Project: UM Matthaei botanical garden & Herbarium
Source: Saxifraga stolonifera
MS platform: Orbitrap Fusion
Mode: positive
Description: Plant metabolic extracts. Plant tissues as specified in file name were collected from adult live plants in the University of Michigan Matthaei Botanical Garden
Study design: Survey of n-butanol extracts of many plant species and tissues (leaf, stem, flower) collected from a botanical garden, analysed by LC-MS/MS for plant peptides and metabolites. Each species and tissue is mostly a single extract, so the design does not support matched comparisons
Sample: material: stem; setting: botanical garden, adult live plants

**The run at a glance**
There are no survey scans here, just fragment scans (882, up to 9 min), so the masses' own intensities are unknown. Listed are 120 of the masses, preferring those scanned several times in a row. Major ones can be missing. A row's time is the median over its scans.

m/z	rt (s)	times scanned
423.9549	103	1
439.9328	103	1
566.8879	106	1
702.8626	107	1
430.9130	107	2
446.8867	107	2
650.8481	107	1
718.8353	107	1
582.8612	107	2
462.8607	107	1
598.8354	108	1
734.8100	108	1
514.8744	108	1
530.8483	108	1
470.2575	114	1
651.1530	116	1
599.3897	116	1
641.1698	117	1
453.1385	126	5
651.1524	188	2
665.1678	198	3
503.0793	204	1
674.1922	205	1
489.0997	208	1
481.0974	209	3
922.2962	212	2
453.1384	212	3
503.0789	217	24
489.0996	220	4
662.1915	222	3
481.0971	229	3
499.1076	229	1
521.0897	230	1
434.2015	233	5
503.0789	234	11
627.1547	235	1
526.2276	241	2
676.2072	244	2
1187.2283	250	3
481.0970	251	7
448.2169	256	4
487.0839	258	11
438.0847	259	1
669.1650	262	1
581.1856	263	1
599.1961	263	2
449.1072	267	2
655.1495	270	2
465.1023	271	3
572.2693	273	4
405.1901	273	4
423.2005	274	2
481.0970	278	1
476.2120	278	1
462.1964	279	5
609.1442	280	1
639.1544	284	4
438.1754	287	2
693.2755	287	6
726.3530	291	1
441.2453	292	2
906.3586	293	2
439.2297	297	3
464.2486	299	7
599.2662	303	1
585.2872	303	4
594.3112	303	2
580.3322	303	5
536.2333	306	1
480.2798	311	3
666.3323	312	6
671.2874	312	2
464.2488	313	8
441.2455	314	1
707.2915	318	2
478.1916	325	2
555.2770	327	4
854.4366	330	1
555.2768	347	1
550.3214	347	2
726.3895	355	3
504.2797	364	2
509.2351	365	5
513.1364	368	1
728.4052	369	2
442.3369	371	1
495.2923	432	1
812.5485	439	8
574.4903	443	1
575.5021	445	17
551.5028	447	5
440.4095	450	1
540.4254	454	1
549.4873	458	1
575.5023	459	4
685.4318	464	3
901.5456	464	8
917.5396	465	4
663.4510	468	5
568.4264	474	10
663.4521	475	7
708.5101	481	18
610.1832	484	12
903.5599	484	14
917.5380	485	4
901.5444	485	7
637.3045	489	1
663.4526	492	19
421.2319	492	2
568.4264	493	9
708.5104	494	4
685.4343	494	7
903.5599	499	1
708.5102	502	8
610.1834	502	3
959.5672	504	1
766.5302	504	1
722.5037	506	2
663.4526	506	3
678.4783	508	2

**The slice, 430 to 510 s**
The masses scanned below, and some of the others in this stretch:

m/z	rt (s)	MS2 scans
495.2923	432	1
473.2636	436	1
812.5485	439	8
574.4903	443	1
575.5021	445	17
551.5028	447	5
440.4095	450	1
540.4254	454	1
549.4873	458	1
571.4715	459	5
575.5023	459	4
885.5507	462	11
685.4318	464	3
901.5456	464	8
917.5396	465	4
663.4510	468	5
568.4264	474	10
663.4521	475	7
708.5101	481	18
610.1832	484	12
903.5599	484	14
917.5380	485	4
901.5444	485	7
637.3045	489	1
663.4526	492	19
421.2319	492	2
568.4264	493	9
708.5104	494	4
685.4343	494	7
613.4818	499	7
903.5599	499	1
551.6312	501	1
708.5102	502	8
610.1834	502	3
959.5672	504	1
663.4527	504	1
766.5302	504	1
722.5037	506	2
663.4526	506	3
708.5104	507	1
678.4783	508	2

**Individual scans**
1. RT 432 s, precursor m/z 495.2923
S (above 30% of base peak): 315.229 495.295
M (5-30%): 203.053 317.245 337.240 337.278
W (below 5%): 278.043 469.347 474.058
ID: C25H44NaO8+; most likely C25H44O8 as [M+Na]+. No structure assigned.
Peaks:
203.053 C6H12NaO6+
315.229 C19H32NaO2+
317.245 C19H34NaO2+
495.295 C25H44NaO8+ (precursor)

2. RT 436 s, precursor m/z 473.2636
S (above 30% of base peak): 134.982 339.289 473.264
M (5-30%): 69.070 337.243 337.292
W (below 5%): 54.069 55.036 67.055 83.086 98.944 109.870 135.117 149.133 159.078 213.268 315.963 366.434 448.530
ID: [M+Na]+ of C22H43O7P; a weak lead is CCCCCCCCC=CCCCCCCCC(=O)OCC(O)COP(=O)(O)OC or something close to it. Class: Glycerophospholipids.
Possible structures for C22H43O7P [M+Na]+ (probability):
CCCCCCCCC=CCCCCCCCC(=O)OCC(O)COP(=O)(O)OC, p=0.39
CCCCCCCCC=CCCCCCCCC(=O)OC(CO)COP(=O)(O)OC, p=0.29
not listed, p=0.32
Peaks:
69.070 C5H9+
83.086 C6H11+
134.982 CH5NaO4P+
135.117 C10H15+
473.264 C22H43NaO7P+ (precursor)

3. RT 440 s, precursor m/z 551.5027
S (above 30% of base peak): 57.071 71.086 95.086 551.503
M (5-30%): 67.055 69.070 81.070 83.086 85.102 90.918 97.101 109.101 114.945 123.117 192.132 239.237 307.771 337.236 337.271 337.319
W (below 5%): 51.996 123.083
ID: Tentative composition C35H67O4+.
Peaks:
57.071 C4H9+
67.055 C5H7+
69.070 C5H9+
71.086 C5H11+
81.070 C6H9+
83.086 C6H11+
85.102 C6H13+
95.086 C7H11+
97.101 C7H13+
109.101 C8H13+
123.117 C9H15+
239.237 C16H31O+
551.503 C35H67O4+ (precursor)

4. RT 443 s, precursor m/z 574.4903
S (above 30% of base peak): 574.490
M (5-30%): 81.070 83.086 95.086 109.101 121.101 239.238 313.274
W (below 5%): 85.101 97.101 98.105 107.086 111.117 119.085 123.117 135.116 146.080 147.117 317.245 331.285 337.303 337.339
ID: Tentative composition C37H65O4+.

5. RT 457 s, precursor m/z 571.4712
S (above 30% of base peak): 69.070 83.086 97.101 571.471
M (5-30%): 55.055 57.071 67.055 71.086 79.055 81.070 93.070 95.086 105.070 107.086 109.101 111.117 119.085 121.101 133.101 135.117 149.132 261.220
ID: Tentative composition C37H63O4+.
Peaks:
55.055 C4H7+
57.071 C4H9+
67.055 C5H7+
69.070 C5H9+
71.086 C5H11+
79.055 C6H7+
81.070 C6H9+
83.086 C6H11+
93.070 C7H9+
95.086 C7H11+
97.101 C7H13+
105.070 C8H9+
107.086 C8H11+
109.101 C8H13+
111.117 C8H15+
119.085 C9H11+
121.101 C9H13+
133.101 C10H13+
135.117 C10H15+
149.132 C11H17+
261.220 C18H29O+
571.471 C37H63O4+ (precursor)

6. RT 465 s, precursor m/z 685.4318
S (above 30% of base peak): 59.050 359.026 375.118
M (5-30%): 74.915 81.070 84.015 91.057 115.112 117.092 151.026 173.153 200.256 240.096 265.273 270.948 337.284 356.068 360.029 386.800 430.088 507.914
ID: Ion formula C42H63NaO4P+; adduct and structure open. Another ion of the same compound would help confirm this.

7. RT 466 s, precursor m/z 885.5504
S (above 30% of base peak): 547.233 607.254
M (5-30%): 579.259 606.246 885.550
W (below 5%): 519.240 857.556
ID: [M+H]+ of C55H72N4O6; a weak lead is Pheophytin-b, C=Cc1c(C)c2cc3nc(c4c5[nH]c(cc6nc(cc1[nH]2)C(C=O)=C6CC)c(C)c5C(=O)C4C(=O)OC)C(CCC(=O)OCC=C(C)CCCC(C)CCCC(C)CCCC(C)C)C3C or something close to it. Class: Tetrapyrroles and derivatives.
Peaks:
547.233 C33H31N4O4+
579.259 C34H35N4O5+
606.246 C35H34N4O6+•
607.254 C35H35N4O6+
857.556 C54H73N4O5+ (loss of CO)
885.550 C55H73N4O6+ (precursor)

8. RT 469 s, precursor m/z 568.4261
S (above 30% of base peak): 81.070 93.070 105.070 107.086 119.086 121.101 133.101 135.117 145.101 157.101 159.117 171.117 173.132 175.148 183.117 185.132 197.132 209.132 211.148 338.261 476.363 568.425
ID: Formula candidates: C38H54N3O+ 0.14. Small ions: 173.132 C13H17+, 171.117 C13H15+, 159.117 C12H15+, 157.101 C12H13+, 145.101 C11H13+, 135.117 C10H15+, 133.101 C10H13+, 121.101 C9H13+, 119.086 C9H11+, 107.086 C8H11+, 105.070 C8H9+, 93.070 C7H9+, 81.070 C6H9+.

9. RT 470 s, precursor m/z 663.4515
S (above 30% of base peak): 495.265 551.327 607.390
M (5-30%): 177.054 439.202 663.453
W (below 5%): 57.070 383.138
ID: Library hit: Tris(2,4-di-tert-butylphenyl)phosphate; C42H63O4P; [M+H]+; CC(C)(C)c1ccc(OP(=O)(Oc2ccc(C(C)(C)C)cc2C(C)(C)C)Oc2ccc(C(C)(C)C)cc2C(C)(C)C)c(C(C)(C)C)c1. Stereochemistry is not determined.
Peaks:
439.202 C26H32O4P+
495.265 C30H40O4P+
551.327 C34H48O4P+
607.390 C38H56O4P+ (loss of C4H8)
663.453 C42H64O4P+ (precursor)

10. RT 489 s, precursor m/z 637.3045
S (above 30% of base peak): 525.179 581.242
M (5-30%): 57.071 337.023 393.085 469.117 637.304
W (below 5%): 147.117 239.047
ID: Tentative composition C37H41N4O6+. This scan alone may not settle the call.
Possible structures for C37H40N4O6 [M+H]+ (probability):
C=Cc1c(C)c2cc3nc(c(CC(=O)OC)c4nc(cc5[nH]c(cc1[nH]2)c(C)c5CC)C(C)=C4C(=O)OC)C(=CCC(=O)OC)C3C, p=0.16
not listed, p=0.84
Peaks:
57.071 C4H9+
393.085 C19H13N4O6+
469.117 C25H17N4O6+
525.179 C29H25N4O6+
581.242 C33H33N4O6+ (loss of C4H8)
637.304 C37H41N4O6+ (precursor)

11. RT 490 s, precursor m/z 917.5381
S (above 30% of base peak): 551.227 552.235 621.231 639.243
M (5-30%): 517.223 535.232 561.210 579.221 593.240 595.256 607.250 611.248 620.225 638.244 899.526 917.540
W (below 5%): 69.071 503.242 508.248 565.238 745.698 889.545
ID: Tentative composition C54H77O12+. Another ion of the same compound would help confirm this.
Peaks:
517.223 C31H33O7+
535.232 C31H35O8+
551.227 C31H35O9+
552.235 C31H36O9+•
561.210 C32H33O9+
579.221 C32H35O10+
593.240 C33H37O10+
595.256 C33H39O10+
611.248 C33H39O11+
621.231 C34H37O11+
639.243 C34H39O12+
917.540 C54H77O12+ (precursor)

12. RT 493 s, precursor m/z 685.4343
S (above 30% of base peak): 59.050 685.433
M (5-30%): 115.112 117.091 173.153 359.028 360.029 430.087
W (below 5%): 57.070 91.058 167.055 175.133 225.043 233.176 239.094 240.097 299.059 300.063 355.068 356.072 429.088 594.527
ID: [M+Na]+ of C42H63O4P, probably Tris(2,4-di-tert-butylphenyl)phosphate, CC(C)(C)c1ccc(OP(=O)(Oc2ccc(C(C)(C)C)cc2C(C)(C)C)Oc2ccc(C(C)(C)C)cc2C(C)(C)C)c(C(C)(C)C)c1. Another ion of the same compound would help confirm this.
Peaks:
57.070 C4H9+ (*C(C)(C)C)
59.050 C3H7O+
115.112 C7H15O+
685.433 C42H63NaO4P+ (precursor)

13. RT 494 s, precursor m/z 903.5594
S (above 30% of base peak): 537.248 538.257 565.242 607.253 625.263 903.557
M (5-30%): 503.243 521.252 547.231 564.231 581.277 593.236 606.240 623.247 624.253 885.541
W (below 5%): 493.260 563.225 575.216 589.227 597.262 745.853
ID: Tentative composition C55H75N4O7+. Class: Tetrapyrroles and derivatives.
Peaks:
521.252 C31H37O7+
565.242 C33H33N4O5+
581.277 C34H37N4O5+
607.253 C35H35N4O6+
903.557 C55H75N4O7+ (precursor)

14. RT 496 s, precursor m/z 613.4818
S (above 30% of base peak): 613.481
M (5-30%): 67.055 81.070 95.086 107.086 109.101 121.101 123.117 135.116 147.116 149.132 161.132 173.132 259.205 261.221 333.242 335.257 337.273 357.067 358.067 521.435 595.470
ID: Ion formula C39H65O5+; adduct and structure open.
Peaks:
67.055 C5H7+
81.070 C6H9+
95.086 C7H11+
107.086 C8H11+
109.101 C8H13+
121.101 C9H13+
123.117 C9H15+
135.116 C10H15+
147.116 C11H15+
149.132 C11H17+
161.132 C12H17+
173.132 C13H17+
259.205 C18H27O+
261.221 C18H29O+
333.242 C21H33O3+
335.257 C21H35O3+
337.273 C21H37O3+
521.435 C36H57O2+ (loss of C3H8O3)
595.470 C39H63O4+ (loss of H2O)
613.481 C39H65O5+ (precursor)

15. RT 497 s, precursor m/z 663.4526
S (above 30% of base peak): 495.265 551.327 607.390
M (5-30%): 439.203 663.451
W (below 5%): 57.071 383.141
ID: Elutes with scan 12, and together they fit one molecule, C42H63O4P, as [M+Na]+ there and [M+H]+ here. Neutral formula C42H63O4P ([M+H]+); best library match Tris(2,4-di-tert-butylphenyl)phosphate, SMILES CC(C)(C)c1cc(C(C)(C)C)ccc1OP(=O)(Oc1ccc(C(C)(C)C)cc1C(C)(C)C)Oc1ccc(C(C)(C)C)cc1C(C)(C)C. Regioisomers cannot be ruled out by MS2. Belongs to Organic acids and derivatives / Organic phosphoric acids and derivatives.
Peaks:
383.141 C22H24O4P+
439.203 C26H32O4P+
495.265 C30H40O4P+
551.327 C34H48O4P+
607.390 C38H56O4P+ (loss of C4H8)
663.451 C42H64O4P+ (precursor)

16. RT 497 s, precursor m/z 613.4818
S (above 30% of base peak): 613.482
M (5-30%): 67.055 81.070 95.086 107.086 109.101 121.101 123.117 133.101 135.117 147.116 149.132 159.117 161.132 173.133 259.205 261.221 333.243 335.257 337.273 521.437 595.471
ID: Ion formula C39H65O5+; adduct and structure open. Class: Glycerolipids.
Peaks:
67.055 C5H7+
81.070 C6H9+
95.086 C7H11+
107.086 C8H11+
109.101 C8H13+
121.101 C9H13+
123.117 C9H15+
133.101 C10H13+
135.117 C10H15+
147.116 C11H15+
149.132 C11H17+
159.117 C12H15+
161.132 C12H17+
173.133 C13H17+
259.205 C18H27O+
261.221 C18H29O+
333.243 C21H33O3+
335.257 C21H35O3+
337.273 C21H37O3+
521.437 C36H57O2+ (loss of C3H8O3)
595.471 C39H63O4+ (loss of H2O)
613.482 C39H65O5+ (precursor)

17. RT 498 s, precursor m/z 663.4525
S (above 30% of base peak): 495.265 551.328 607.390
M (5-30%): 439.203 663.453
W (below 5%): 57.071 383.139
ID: Appears at about the same time as scan 12, and together they fit one molecule, C42H63O4P, as [M+Na]+ there and [M+H]+ here. C42H63O4P, seen as [M+H]+. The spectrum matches Tris(2,4-di-tert-butylphenyl)phosphate, c1(C(C)(C)C)ccc(OP(=O)(Oc2ccc(C(C)(C)C)cc2C(C)(C)C)Oc2ccc(C(C)(C)C)cc2C(C)(C)C)c(C(C)(C)C)c1 (MSI level 2).
Peaks:
439.203 C26H32O4P+
495.265 C30H40O4P+
551.328 C34H48O4P+
607.390 C38H56O4P+ (loss of C4H8)
663.453 C42H64O4P+ (precursor)

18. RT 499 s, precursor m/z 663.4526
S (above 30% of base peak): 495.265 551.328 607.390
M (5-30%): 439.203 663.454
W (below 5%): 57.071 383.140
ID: Comes out with scan 12, and the two masses fit one molecule, C42H63O4P, as [M+Na]+ there and [M+H]+ here. [M+H]+, C42H63O4P, c1(C(C)(C)C)cc(C(C)(C)C)ccc1OP(=O)(Oc1ccc(C(C)(C)C)cc1C(C)(C)C)Oc1ccc(C(C)(C)C)cc1C(C)(C)C, Tris(2,4-di-tert-butylphenyl)phosphate [level 2] No standard was run, so an isomer is possible.
Peaks:
383.140 C22H24O4P+
439.203 C26H32O4P+
495.265 C30H40O4P+
551.328 C34H48O4P+
607.390 C38H56O4P+ (loss of C4H8)
663.454 C42H64O4P+ (precursor)

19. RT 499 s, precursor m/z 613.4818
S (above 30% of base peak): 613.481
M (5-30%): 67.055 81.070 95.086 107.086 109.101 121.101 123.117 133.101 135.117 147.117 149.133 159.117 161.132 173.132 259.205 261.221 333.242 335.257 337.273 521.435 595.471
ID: Ion formula C39H65O5+; adduct and structure open. Class: Glycerolipids.
Peaks:
67.055 C5H7+
81.070 C6H9+
95.086 C7H11+
107.086 C8H11+
109.101 C8H13+
121.101 C9H13+
123.117 C9H15+
133.101 C10H13+
135.117 C10H15+
147.117 C11H15+
149.133 C11H17+
159.117 C12H15+
161.132 C12H17+
173.132 C13H17+
259.205 C18H27O+
261.221 C18H29O+
333.242 C21H33O3+
335.257 C21H35O3+
337.273 C21H37O3+
521.435 C36H57O2+ (loss of C3H8O3)
595.471 C39H63O4+ (loss of H2O)
613.481 C39H65O5+ (precursor)

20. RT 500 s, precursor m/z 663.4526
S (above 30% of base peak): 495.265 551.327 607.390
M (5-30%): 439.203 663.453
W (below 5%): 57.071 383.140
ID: Comes out with scan 12, and the two masses fit one molecule, C42H63O4P, as [M+Na]+ there and [M+H]+ here. Tris(2,4-di-tert-butylphenyl)phosphate, C42H63O4P, [M+H]+, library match (level 2). SMILES CC(C)(C)c1ccc(OP(=O)(Oc2ccc(C(C)(C)C)cc2C(C)(C)C)Oc2ccc(C(C)(C)C)cc2C(C)(C)C)c(C(C)(C)C)c1.
Peaks:
383.140 C22H24O4P+
439.203 C26H32O4P+
495.265 C30H40O4P+
551.327 C34H48O4P+
607.390 C38H56O4P+ (loss of C4H8)
663.453 C42H64O4P+ (precursor)

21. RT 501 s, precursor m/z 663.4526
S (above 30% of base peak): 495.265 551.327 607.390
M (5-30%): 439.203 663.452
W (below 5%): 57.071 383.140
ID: Comes out with scan 12, and the two masses fit one molecule, C42H63O4P, as [M+Na]+ there and [M+H]+ here. [M+H]+, C42H63O4P, CC(C)(C)c1ccc(OP(=O)(Oc2ccc(C(C)(C)C)cc2C(C)(C)C)Oc2ccc(C(C)(C)C)cc2C(C)(C)C)c(C(C)(C)C)c1, Tris(2,4-di-tert-butylphenyl)phosphate [level 2]. Belongs to Organic acids and derivatives / Organic phosphoric acids and derivatives.
Peaks:
383.140 C22H24O4P+
439.203 C26H32O4P+
495.265 C30H40O4P+
551.327 C34H48O4P+
607.390 C38H56O4P+ (loss of C4H8)
663.452 C42H64O4P+ (precursor)

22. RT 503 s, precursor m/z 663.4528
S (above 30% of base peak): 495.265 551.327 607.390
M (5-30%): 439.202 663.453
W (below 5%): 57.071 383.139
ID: Appears at about the same time as scan 12, and together they fit one molecule, C42H63O4P, as [M+Na]+ there and [M+H]+ here. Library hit: Tris(2,4-di-tert-butylphenyl)phosphate; C42H63O4P; [M+H]+; CC(C)(C)c1ccc(OP(=O)(Oc2ccc(C(C)(C)C)cc2C(C)(C)C)Oc2ccc(C(C)(C)C)cc2C(C)(C)C)c(C(C)(C)C)c1. Class: Organic phosphoric acids and derivatives.
Peaks:
383.139 C22H24O4P+
439.202 C26H32O4P+
495.265 C30H40O4P+
551.327 C34H48O4P+
607.390 C38H56O4P+ (loss of C4H8)
663.453 C42H64O4P+ (precursor)

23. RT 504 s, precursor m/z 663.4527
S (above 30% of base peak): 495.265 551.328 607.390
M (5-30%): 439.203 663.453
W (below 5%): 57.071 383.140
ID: Level 2: Tris(2,4-di-tert-butylphenyl)phosphate | C42H63O4P | [M+H]+ | CC(C)(C)c1ccc(OP(=O)(Oc2ccc(C(C)(C)C)cc2C(C)(C)C)Oc2ccc(C(C)(C)C)cc2C(C)(C)C)c(C(C)(C)C)c1.
Peaks:
383.140 C22H24O4P+
439.203 C26H32O4P+
495.265 C30H40O4P+
551.328 C34H48O4P+
607.390 C38H56O4P+ (loss of C4H8)
663.453 C42H64O4P+ (precursor)

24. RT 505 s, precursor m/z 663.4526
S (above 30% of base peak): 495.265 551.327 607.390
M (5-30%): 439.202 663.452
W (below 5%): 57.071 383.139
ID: Level 2: Tris(2,4-di-tert-butylphenyl)phosphate | C42H63O4P | [M+H]+ | CC(C)(C)c1ccc(OP(=O)(Oc2ccc(C(C)(C)C)cc2C(C)(C)C)Oc2ccc(C(C)(C)C)cc2C(C)(C)C)c(C(C)(C)C)c1 A positional isomer or stereoisomer could give the same spectrum.
Peaks:
383.139 C22H24O4P+
439.202 C26H32O4P+
495.265 C30H40O4P+
551.327 C34H48O4P+
607.390 C38H56O4P+ (loss of C4H8)
663.452 C42H64O4P+ (precursor)

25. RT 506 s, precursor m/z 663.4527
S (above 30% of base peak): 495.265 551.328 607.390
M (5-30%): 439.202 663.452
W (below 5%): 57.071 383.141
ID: C42H63O4P, seen as [M+H]+. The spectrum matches Tris(2,4-di-tert-butylphenyl)phosphate, CC(C)(C)c1ccc(OP(=O)(Oc2ccc(C(C)(C)C)cc2C(C)(C)C)Oc2ccc(C(C)(C)C)cc2C(C)(C)C)c(C(C)(C)C)c1 (MSI level 2). Class: Organic phosphoric acids and derivatives.
Peaks:
383.141 C22H24O4P+
439.202 C26H32O4P+
495.265 C30H40O4P+
551.328 C34H48O4P+
607.390 C38H56O4P+ (loss of C4H8)
663.452 C42H64O4P+ (precursor)

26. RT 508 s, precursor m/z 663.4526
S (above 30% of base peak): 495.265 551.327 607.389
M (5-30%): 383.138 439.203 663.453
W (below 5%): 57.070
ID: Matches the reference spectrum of Tris(2,4-di-tert-butylphenyl)phosphate. Formula C42H63O4P, ion [M+H]+, structure CC(C)(C)c1ccc(OP(=O)(Oc2ccc(C(C)(C)C)cc2C(C)(C)C)Oc2ccc(C(C)(C)C)cc2C(C)(C)C)c(C(C)(C)C)c1. Regioisomers cannot be ruled out by MS2.
Peaks:
439.203 C26H32O4P+
495.265 C30H40O4P+
551.327 C34H48O4P+
607.389 C38H56O4P+ (loss of C4H8)
663.453 C42H64O4P+ (precursor)

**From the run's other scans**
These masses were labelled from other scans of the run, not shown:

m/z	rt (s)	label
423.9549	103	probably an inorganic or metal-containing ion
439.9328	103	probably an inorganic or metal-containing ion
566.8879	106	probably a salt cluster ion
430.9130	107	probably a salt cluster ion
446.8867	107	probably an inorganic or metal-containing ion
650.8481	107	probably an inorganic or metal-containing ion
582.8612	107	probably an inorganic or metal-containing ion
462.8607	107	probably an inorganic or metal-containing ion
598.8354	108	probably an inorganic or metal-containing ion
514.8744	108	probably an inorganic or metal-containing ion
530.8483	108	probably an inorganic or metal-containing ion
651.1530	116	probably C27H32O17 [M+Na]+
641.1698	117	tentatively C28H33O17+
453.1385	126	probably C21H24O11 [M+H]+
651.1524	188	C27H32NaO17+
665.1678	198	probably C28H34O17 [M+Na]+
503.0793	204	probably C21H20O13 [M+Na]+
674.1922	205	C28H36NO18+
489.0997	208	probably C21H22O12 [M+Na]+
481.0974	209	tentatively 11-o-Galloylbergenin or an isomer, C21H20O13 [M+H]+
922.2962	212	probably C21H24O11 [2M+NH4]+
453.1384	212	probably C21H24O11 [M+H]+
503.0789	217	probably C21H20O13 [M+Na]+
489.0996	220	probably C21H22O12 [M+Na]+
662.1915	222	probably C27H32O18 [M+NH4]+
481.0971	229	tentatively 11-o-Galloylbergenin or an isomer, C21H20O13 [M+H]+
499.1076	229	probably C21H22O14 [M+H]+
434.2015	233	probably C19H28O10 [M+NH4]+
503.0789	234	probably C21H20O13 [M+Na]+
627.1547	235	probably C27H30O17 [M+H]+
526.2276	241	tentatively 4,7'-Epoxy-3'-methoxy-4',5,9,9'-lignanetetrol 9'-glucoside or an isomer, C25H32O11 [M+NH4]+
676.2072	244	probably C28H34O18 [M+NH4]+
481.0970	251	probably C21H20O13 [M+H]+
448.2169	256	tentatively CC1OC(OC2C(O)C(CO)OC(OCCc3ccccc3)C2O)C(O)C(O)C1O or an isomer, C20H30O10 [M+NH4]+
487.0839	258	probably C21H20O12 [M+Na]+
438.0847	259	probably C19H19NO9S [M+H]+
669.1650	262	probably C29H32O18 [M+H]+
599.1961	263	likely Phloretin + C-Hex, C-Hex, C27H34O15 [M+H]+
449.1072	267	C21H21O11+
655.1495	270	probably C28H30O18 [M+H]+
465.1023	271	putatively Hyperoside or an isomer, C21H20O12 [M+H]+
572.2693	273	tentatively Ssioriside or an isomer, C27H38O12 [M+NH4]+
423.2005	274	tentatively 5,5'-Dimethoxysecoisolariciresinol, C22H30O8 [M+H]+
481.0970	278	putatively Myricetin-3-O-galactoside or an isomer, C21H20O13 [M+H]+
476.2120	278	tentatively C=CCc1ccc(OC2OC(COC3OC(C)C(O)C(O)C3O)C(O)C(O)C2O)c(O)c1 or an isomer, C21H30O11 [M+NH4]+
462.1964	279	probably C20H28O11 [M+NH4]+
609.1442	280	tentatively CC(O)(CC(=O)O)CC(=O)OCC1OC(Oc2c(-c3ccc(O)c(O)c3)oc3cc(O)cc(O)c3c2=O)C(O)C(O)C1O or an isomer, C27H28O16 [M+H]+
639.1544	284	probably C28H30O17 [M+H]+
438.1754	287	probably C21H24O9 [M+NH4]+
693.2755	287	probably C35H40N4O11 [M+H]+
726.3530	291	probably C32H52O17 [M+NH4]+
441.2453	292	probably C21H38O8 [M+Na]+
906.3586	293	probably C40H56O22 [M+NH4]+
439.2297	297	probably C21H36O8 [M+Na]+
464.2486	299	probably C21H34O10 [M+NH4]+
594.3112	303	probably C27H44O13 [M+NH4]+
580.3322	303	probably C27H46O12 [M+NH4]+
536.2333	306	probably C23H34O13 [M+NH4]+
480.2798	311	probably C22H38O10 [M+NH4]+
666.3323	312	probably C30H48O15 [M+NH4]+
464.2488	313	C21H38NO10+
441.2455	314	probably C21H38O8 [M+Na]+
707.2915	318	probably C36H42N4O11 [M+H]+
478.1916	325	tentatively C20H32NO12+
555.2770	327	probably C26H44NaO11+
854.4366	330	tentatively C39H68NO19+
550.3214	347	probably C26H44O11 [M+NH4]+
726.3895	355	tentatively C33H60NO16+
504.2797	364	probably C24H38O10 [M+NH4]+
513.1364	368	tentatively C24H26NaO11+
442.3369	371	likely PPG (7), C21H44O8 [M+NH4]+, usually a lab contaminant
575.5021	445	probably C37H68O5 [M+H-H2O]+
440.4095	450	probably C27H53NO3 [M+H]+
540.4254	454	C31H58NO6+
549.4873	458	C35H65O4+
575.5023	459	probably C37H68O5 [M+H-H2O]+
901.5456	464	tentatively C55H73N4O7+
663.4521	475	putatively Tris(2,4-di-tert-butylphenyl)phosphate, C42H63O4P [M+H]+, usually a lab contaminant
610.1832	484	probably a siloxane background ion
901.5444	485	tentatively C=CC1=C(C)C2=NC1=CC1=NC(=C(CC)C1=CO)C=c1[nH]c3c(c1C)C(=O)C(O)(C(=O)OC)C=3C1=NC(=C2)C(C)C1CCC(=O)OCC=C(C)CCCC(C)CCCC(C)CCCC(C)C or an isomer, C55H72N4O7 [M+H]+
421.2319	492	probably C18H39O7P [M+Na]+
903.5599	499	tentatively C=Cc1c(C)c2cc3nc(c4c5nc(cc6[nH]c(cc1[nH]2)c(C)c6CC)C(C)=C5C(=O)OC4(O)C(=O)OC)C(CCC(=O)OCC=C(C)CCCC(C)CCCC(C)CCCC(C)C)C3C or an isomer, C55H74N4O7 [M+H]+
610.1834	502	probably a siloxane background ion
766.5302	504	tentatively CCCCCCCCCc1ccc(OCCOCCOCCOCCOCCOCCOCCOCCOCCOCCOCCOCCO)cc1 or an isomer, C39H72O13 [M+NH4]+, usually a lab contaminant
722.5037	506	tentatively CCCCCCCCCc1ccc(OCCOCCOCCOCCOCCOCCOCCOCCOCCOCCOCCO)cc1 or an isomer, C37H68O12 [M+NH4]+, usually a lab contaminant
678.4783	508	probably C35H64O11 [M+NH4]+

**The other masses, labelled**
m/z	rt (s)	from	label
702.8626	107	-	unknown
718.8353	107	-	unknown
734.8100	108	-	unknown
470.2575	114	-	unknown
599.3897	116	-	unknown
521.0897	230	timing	probably [M+Na]+ of the molecule that gives 499.1076 (C21H22O14)
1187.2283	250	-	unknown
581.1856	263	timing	probably [M+H-H2O]+ of the molecule that gives 599.1961 (likely Phloretin + C-Hex, C-Hex)
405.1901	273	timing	probably [M+H-H2O]+ of the molecule that gives 423.2005 (tentatively 5,5'-Dimethoxysecoisolariciresinol)
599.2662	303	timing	probably [M+Na]+ of the molecule that gives 594.3112 (C27H44O13)
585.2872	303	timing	probably [M+Na]+ of the molecule that gives 580.3322 (C27H46O12)
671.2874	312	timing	probably [M+Na]+ of the molecule that gives 666.3323 (C30H48O15)
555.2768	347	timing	probably [M+Na]+ of the molecule that gives 550.3214 (C26H44O11)
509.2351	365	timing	probably [M+Na]+ of the molecule that gives 504.2797 (C24H38O10)
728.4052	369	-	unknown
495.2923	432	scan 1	probably C25H44O8 [M+Na]+
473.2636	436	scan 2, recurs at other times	tentatively CCCCCCCCC=CCCCCCCCC(=O)OCC(O)COP(=O)(O)OC or an isomer, C22H43O7P [M+Na]+ (perhaps background, or a peak's tail)
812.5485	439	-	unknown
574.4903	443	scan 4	perhaps an isotope peak of C37H65O4+
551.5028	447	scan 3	tentatively C35H67O4+
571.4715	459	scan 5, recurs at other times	tentatively C37H63O4+ (perhaps background, or a peak's tail)
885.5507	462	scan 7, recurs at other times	tentatively Pheophytin-b or an isomer, C55H72N4O6 [M+H]+ (perhaps background, or a peak's tail)
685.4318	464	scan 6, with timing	probably [M+Na]+ of the molecule that gives 663.4510 (putatively Tris(2,4-di-tert-butylphenyl)phosphate), usually a lab contaminant
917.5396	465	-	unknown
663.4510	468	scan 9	putatively Tris(2,4-di-tert-butylphenyl)phosphate, C42H63O4P [M+H]+, usually a lab contaminant
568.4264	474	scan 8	unknown
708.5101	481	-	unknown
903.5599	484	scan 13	tentatively C55H75N4O7+
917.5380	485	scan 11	tentatively C54H77O12+
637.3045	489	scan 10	tentatively C37H41N4O6+
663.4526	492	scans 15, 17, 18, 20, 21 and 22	putatively Tris(2,4-di-tert-butylphenyl)phosphate, C42H63O4P [M+H]+, usually a lab contaminant
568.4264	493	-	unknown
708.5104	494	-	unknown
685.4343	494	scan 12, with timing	probably [M+Na]+ of the molecule that gives 663.4526 (putatively Tris(2,4-di-tert-butylphenyl)phosphate), usually a lab contaminant
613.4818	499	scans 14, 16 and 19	C39H65O5+
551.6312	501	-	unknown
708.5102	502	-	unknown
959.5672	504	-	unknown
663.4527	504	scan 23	putatively Tris(2,4-di-tert-butylphenyl)phosphate, C42H63O4P [M+H]+, usually a lab contaminant
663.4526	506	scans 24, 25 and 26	putatively Tris(2,4-di-tert-butylphenyl)phosphate, C42H63O4P [M+H]+, usually a lab contaminant
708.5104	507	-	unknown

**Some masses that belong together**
- At 229 s, 2 masses probably come from one molecule, C21H22O14: 499.1076 [M+H]+ and 521.0897 [M+Na]+.
- At 263 s, 2 masses probably come from one molecule, likely Phloretin + C-Hex, C-Hex (C27H34O15): 599.1961 [M+H]+ and 581.1856 [M+H-H2O]+.
- At 274 s, 2 masses probably come from one molecule, tentatively 5,5'-Dimethoxysecoisolariciresinol (C22H30O8): 423.2005 [M+H]+ and 405.1901 [M+H-H2O]+.
- At 303 s, 2 masses probably come from one molecule, C27H44O13: 594.3112 [M+NH4]+ and 599.2662 [M+Na]+.
- At 303 s, 2 masses probably come from one molecule, C27H46O12: 580.3322 [M+NH4]+ and 585.2872 [M+Na]+.
- At 312 s, 2 masses probably come from one molecule, C30H48O15: 666.3323 [M+NH4]+ and 671.2874 [M+Na]+.
- At 347 s, 2 masses probably come from one molecule, C26H44O11: 550.3214 [M+NH4]+ and 555.2768 [M+Na]+.
- At 364 s, 2 masses probably come from one molecule, C24H38O10: 504.2797 [M+NH4]+ and 509.2351 [M+Na]+.
- At 468 s, 2 masses probably come from one molecule, putatively Tris(2,4-di-tert-butylphenyl)phosphate (C42H63O4P), usually a lab contaminant: 663.4510 [M+H]+ and 685.4318 [M+Na]+.
- At 492 s, 2 masses probably come from one molecule, putatively Tris(2,4-di-tert-butylphenyl)phosphate (C42H63O4P), usually a lab contaminant: 663.4526 [M+H]+ and 685.4343 [M+Na]+.